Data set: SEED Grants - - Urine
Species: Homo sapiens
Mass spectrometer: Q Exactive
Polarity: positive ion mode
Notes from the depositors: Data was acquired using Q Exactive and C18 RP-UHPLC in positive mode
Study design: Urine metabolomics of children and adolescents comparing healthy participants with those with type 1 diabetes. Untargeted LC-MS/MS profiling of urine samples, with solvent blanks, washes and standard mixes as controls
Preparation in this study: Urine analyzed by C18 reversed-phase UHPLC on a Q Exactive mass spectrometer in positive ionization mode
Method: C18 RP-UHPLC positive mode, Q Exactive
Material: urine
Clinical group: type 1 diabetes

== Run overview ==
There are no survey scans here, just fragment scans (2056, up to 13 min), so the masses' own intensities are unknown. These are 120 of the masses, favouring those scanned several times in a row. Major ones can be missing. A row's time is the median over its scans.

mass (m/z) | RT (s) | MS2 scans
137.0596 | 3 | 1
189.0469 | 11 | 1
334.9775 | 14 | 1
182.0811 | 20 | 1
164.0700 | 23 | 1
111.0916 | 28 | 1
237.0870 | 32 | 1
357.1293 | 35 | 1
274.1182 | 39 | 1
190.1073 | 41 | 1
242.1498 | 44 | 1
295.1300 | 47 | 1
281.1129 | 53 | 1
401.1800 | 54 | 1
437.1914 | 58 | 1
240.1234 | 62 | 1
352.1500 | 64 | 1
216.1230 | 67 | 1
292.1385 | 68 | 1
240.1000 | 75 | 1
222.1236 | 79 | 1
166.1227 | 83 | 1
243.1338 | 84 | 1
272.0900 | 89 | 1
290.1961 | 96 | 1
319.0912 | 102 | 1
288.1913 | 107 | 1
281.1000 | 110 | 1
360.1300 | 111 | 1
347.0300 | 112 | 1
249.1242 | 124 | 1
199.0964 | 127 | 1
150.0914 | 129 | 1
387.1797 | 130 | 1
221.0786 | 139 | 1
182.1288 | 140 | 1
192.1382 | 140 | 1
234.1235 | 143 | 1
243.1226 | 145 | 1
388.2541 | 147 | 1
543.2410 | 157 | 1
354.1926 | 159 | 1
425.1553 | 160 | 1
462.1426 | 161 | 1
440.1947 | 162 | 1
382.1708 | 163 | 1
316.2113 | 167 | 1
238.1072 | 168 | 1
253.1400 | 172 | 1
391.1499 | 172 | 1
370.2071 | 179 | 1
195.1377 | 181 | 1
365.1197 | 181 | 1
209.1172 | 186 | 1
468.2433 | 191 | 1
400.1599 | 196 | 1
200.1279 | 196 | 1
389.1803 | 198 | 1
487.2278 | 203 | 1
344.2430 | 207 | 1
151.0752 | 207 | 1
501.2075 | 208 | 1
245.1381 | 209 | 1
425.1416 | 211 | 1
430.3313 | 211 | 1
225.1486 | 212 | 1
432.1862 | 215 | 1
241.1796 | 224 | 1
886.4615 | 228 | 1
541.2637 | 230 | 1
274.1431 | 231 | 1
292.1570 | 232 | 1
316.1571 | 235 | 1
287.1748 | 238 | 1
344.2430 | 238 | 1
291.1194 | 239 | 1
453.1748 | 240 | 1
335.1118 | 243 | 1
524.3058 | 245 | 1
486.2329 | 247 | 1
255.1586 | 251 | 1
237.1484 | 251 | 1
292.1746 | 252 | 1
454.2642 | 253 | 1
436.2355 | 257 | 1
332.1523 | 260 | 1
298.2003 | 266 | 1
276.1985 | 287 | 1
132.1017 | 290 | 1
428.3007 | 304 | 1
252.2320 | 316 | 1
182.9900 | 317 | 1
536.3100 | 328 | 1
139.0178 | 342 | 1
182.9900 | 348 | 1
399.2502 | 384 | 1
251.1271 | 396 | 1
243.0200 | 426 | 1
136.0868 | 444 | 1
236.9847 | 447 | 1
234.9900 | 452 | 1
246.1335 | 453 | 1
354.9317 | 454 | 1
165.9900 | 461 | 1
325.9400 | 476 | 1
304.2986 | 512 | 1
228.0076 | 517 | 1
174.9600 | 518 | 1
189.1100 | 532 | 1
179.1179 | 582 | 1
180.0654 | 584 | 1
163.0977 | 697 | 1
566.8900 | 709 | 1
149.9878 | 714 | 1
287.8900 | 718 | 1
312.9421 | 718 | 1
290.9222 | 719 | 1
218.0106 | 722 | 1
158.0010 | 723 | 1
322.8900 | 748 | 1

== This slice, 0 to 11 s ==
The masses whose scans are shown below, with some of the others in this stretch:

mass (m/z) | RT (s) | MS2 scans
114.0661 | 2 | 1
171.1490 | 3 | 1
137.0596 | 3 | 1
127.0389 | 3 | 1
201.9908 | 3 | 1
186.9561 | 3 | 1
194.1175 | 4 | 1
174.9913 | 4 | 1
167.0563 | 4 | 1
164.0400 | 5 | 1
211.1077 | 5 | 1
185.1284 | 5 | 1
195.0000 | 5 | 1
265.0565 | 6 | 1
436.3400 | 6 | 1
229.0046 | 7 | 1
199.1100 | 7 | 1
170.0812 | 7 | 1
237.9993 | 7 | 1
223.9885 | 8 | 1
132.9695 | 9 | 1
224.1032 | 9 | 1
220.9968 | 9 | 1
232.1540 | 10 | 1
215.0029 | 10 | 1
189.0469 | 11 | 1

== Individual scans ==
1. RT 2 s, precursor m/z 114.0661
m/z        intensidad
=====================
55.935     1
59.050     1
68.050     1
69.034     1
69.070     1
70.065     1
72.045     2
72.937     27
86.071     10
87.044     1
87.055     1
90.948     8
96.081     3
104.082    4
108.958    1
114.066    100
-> [M+H]+ of C4H7N3O; best candidate, uncertain: Creatinine, CN1CC(=O)NC1=N.

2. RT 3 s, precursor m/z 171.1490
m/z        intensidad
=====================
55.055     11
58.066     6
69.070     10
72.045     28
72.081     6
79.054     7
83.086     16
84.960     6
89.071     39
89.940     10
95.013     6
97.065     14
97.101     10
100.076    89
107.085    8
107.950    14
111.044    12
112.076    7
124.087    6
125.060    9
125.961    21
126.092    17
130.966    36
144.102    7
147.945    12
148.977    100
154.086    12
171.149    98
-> Ion C9H19N2O+, likely [M+H]+ of C9H18N2O; structure open. This scan alone may not settle the call. Confidence 0.77.
Fragment ions: 171.149 C9H19N2O+ precursor | 126.092 C7H12NO+ | 112.076 C6H10NO+ | 107.085 C8H11+ | 100.076 C5H10NO+ | 97.101 C7H13+ | 97.065 C6H9O+ | 89.071 C3H9N2O+ | 83.086 C6H11+ | 79.054 C6H7+ | 72.081 C4H10N+ | 72.045 C3H6NO+ | 69.070 C5H9+ | 58.066 C3H8N+ | 55.055 C4H7+

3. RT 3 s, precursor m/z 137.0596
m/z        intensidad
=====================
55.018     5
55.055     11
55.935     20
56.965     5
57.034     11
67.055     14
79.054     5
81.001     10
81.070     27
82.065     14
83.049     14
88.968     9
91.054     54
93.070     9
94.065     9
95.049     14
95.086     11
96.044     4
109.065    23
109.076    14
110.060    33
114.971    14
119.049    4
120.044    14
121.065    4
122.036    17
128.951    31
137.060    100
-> Ion C8H9O2+, likely [M+H]+ of C8H8O2; structure open. Confidence 0.74.
Fragment ions: 137.060 C8H9O2+ precursor | 122.036 C7H6O2+• | 119.049 C8H7O+ | 109.065 C7H9O+ | 95.049 C6H7O+ | 93.070 C7H9+ | 91.054 C7H7+ | 83.049 C5H7O+ | 81.070 C6H9+ | 79.054 C6H7+ | 67.055 C5H7+ | 57.034 C3H5O+ | 55.055 C4H7+ | 55.018 C3H3O+

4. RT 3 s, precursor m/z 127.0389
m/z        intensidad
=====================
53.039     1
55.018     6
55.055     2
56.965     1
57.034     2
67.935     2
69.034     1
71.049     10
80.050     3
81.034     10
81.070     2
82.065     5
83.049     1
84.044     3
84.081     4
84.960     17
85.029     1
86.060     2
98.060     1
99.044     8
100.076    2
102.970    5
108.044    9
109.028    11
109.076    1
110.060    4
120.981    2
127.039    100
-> Neutral losses: H2O to 109.028, CO to 99.044, CH2O2 to 81.034. Small ions: 109.028 C6H5O2+, 99.044 C5H7O2+, 85.029 C4H5O2+, 83.049 C5H7O+, 81.034 C5H5O+, 71.049 C4H7O+, 69.034 C4H5O+, 57.034 C3H5O+, 55.055 C4H7+, 55.018 C3H3O+, 53.039 C4H5+. No confident formula. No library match.

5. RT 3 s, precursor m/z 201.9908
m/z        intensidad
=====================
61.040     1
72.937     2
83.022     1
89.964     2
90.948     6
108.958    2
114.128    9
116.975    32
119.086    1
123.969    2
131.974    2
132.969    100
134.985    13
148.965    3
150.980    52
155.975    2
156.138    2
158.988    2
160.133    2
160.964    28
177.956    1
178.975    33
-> Reads as inorganic or metal-containing ion. Confidence 0.80.

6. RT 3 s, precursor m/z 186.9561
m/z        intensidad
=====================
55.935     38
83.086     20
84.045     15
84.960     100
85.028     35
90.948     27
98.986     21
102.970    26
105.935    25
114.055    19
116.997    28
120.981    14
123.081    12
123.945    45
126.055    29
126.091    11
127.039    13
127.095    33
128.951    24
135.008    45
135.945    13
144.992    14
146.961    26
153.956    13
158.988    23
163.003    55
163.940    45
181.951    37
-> Reads as inorganic or metal-containing ion. This scan alone may not settle the call. Confidence 0.78.

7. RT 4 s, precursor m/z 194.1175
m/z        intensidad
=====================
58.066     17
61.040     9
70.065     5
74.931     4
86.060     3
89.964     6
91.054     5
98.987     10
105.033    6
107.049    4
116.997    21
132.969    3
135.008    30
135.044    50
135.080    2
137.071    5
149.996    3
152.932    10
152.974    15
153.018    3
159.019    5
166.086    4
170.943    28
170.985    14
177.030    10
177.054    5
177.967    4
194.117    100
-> Ion formula C11H16NO2+; adduct and structure open.

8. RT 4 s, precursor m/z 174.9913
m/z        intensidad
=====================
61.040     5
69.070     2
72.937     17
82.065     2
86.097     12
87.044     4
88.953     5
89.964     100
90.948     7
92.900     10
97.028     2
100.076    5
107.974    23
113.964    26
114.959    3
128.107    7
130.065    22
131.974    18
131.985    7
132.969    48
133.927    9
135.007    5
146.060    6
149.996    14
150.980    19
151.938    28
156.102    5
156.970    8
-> Reads as inorganic or metal-containing ion. Confidence 0.80.

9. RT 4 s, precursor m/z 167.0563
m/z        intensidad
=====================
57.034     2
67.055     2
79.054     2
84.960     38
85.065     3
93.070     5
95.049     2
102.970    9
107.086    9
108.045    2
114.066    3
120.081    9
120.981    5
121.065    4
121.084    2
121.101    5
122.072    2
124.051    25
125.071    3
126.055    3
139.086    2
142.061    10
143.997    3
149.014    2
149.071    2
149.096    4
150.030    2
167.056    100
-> Ion C6H7N4O2+, likely [M+H]+ of C6H6N4O2; structure open.

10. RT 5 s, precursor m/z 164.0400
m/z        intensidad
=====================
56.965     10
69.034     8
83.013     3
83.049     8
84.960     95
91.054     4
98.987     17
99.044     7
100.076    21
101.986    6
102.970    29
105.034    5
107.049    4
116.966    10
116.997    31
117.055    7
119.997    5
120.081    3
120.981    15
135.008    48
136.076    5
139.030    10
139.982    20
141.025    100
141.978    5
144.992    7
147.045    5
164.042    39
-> No confident formula. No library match.

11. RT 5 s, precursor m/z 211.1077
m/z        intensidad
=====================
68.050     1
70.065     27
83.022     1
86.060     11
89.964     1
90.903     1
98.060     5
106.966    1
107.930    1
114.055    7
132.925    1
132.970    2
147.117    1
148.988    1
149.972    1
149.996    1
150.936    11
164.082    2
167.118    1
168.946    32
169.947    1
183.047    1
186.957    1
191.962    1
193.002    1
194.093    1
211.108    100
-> Ion C10H15N2O3+, likely [M+H]+ of C10H14N2O3; structure open. Confidence 0.88. Class: Carboxylic acids and derivatives.
Structure candidates for C10H14N2O3 [M+H]+, most likely first: 50% Cyclic-Pro-hyp, O=C1C2CC(O)CN2C(=O)C2CCCN12 | 50% not listed
Fragment ions: 211.108 C10H15N2O3+ precursor | 114.055 C5H8NO2+ | 98.060 C5H8NO+ | 86.060 C4H8NO+ | 70.065 C4H8N+

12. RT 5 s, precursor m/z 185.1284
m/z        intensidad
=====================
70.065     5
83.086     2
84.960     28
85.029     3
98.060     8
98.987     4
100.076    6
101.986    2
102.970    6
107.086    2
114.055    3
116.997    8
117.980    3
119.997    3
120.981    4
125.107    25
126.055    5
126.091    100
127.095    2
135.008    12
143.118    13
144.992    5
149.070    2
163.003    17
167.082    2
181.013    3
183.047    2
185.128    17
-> Ion C9H17N2O2+, likely [M+H]+ of C9H16N2O2; structure open. Confidence 0.76.
Structure candidates for C9H16N2O2 [M+H]+, most likely first: 46% N-[3-(2-oxopyrrolidin-1-yl)propyl]acetamide, CC(=O)NCCCN1CCCC1=O | 54% not listed
Fragment ions: 185.128 C9H17N2O2+ precursor | 143.118 C7H15N2O+ | 126.091 C7H12NO+ | 126.055 C6H8NO2+ | 125.107 C7H13N2+ | 100.076 C5H10NO+ | 98.060 C5H8NO+ | 70.065 C4H8N+

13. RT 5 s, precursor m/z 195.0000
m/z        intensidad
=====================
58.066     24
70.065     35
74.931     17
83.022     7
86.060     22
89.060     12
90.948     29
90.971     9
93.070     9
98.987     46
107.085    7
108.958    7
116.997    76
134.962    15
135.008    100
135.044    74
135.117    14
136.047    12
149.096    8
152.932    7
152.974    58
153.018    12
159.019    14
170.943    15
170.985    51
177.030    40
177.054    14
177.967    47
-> Probably not a sample metabolite as such: calcium adduct ion, CaC4H11O4S+. Confidence 0.53.

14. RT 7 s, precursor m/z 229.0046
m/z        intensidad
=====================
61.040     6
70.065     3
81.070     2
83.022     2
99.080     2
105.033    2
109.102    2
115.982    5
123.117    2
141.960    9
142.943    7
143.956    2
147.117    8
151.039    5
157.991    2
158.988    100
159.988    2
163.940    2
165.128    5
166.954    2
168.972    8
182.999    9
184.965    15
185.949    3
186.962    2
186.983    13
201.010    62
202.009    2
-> Neutral losses: CO to 201.010. No confident formula. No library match.

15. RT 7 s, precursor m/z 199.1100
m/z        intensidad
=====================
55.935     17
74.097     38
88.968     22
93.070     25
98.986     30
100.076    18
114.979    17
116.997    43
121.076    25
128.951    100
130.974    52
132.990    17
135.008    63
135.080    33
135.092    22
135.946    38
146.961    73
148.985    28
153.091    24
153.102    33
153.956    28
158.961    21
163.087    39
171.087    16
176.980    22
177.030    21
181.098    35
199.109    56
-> Small ions: 135.092 C8H11N2+, 135.080 C9H11O+, 93.070 C7H9+, 74.097 C4H12N+. No confident formula. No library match.

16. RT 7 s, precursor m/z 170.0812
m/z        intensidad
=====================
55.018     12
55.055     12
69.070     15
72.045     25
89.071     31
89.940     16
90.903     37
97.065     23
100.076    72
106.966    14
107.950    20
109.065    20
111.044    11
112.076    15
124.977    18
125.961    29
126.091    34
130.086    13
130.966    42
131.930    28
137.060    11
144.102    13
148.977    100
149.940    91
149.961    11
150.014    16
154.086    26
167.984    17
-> Best ion formula, uncertain: C8H12NO3+. This scan alone may not settle the call. Some main peaks are unassigned, so the spectrum may be mixed.

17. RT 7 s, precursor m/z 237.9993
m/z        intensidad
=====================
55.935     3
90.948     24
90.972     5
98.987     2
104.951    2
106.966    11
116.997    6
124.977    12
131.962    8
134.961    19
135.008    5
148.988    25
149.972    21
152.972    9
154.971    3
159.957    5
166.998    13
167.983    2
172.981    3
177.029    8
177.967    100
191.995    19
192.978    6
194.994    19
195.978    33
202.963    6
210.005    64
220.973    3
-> Reads as inorganic or metal-containing ion. Confidence 0.80.

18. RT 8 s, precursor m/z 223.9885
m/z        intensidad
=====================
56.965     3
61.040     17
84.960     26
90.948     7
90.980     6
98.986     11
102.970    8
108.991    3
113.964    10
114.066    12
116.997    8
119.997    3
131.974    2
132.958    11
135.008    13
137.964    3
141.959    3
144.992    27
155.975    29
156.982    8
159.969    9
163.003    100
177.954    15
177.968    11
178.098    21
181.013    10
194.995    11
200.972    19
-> Reads as inorganic or metal-containing ion. This scan alone may not settle the call. Confidence 0.78.

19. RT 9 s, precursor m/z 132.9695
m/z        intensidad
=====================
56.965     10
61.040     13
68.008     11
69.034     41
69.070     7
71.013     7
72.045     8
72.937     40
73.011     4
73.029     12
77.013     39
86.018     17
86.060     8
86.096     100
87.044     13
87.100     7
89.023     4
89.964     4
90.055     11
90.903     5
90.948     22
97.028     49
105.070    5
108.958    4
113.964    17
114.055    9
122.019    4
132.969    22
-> No confident formula. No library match.

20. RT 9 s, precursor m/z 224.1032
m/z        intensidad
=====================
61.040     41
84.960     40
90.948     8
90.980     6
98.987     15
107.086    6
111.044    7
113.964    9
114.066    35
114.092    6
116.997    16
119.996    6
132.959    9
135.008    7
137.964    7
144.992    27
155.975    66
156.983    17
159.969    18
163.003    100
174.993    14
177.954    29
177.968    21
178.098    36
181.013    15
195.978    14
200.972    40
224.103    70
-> Best ion formula, uncertain: C10H14N3O3+. The call may need more than this one scan. Some main peaks are unassigned, so the spectrum may be mixed.

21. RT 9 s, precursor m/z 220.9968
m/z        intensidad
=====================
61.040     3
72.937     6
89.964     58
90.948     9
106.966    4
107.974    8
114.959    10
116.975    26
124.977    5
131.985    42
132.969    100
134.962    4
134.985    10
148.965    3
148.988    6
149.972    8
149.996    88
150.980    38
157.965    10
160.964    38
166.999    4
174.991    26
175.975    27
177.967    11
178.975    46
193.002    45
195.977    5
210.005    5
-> Reads as inorganic or metal-containing ion. Confidence 0.80.

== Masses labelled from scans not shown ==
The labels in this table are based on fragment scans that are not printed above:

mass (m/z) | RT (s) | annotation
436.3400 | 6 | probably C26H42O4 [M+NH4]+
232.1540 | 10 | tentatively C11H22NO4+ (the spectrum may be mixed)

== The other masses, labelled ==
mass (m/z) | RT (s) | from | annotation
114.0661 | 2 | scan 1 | tentatively Creatinine, C4H7N3O [M+H]+
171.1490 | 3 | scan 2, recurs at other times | probably C9H18N2O [M+H]+ (perhaps background, or a peak's tail)
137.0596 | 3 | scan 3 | probably C8H8O2 [M+H]+
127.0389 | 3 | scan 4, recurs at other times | not assigned (perhaps background, or a peak's tail)
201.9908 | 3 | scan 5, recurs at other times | probably an inorganic or metal-containing ion (perhaps background, or a peak's tail)
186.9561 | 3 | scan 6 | probably an inorganic or metal-containing ion
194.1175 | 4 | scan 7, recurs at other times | probably C11H16NO2+ (perhaps background, or a peak's tail)
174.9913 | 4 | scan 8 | probably an inorganic or metal-containing ion
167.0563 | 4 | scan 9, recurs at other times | probably C6H6N4O2 [M+H]+ (perhaps background, or a peak's tail)
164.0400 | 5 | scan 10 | not assigned
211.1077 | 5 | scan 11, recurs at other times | probably C10H14N2O3 [M+H]+ (perhaps background, or a peak's tail)
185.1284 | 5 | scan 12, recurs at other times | probably C9H16N2O2 [M+H]+ (perhaps background, or a peak's tail)
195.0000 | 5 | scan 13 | probably a calcium adduct ion
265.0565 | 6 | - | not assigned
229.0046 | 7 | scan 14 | not assigned
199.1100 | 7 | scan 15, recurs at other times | not assigned (perhaps background, or a peak's tail)
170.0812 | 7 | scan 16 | tentatively C8H12NO3+ (the spectrum may be mixed)
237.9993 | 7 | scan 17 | probably an inorganic or metal-containing ion
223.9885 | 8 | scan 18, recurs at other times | probably an inorganic or metal-containing ion (perhaps background, or a peak's tail)
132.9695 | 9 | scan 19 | not assigned
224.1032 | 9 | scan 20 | tentatively C10H14N3O3+ (the spectrum may be mixed)
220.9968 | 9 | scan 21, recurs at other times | probably an inorganic or metal-containing ion (perhaps background, or a peak's tail)
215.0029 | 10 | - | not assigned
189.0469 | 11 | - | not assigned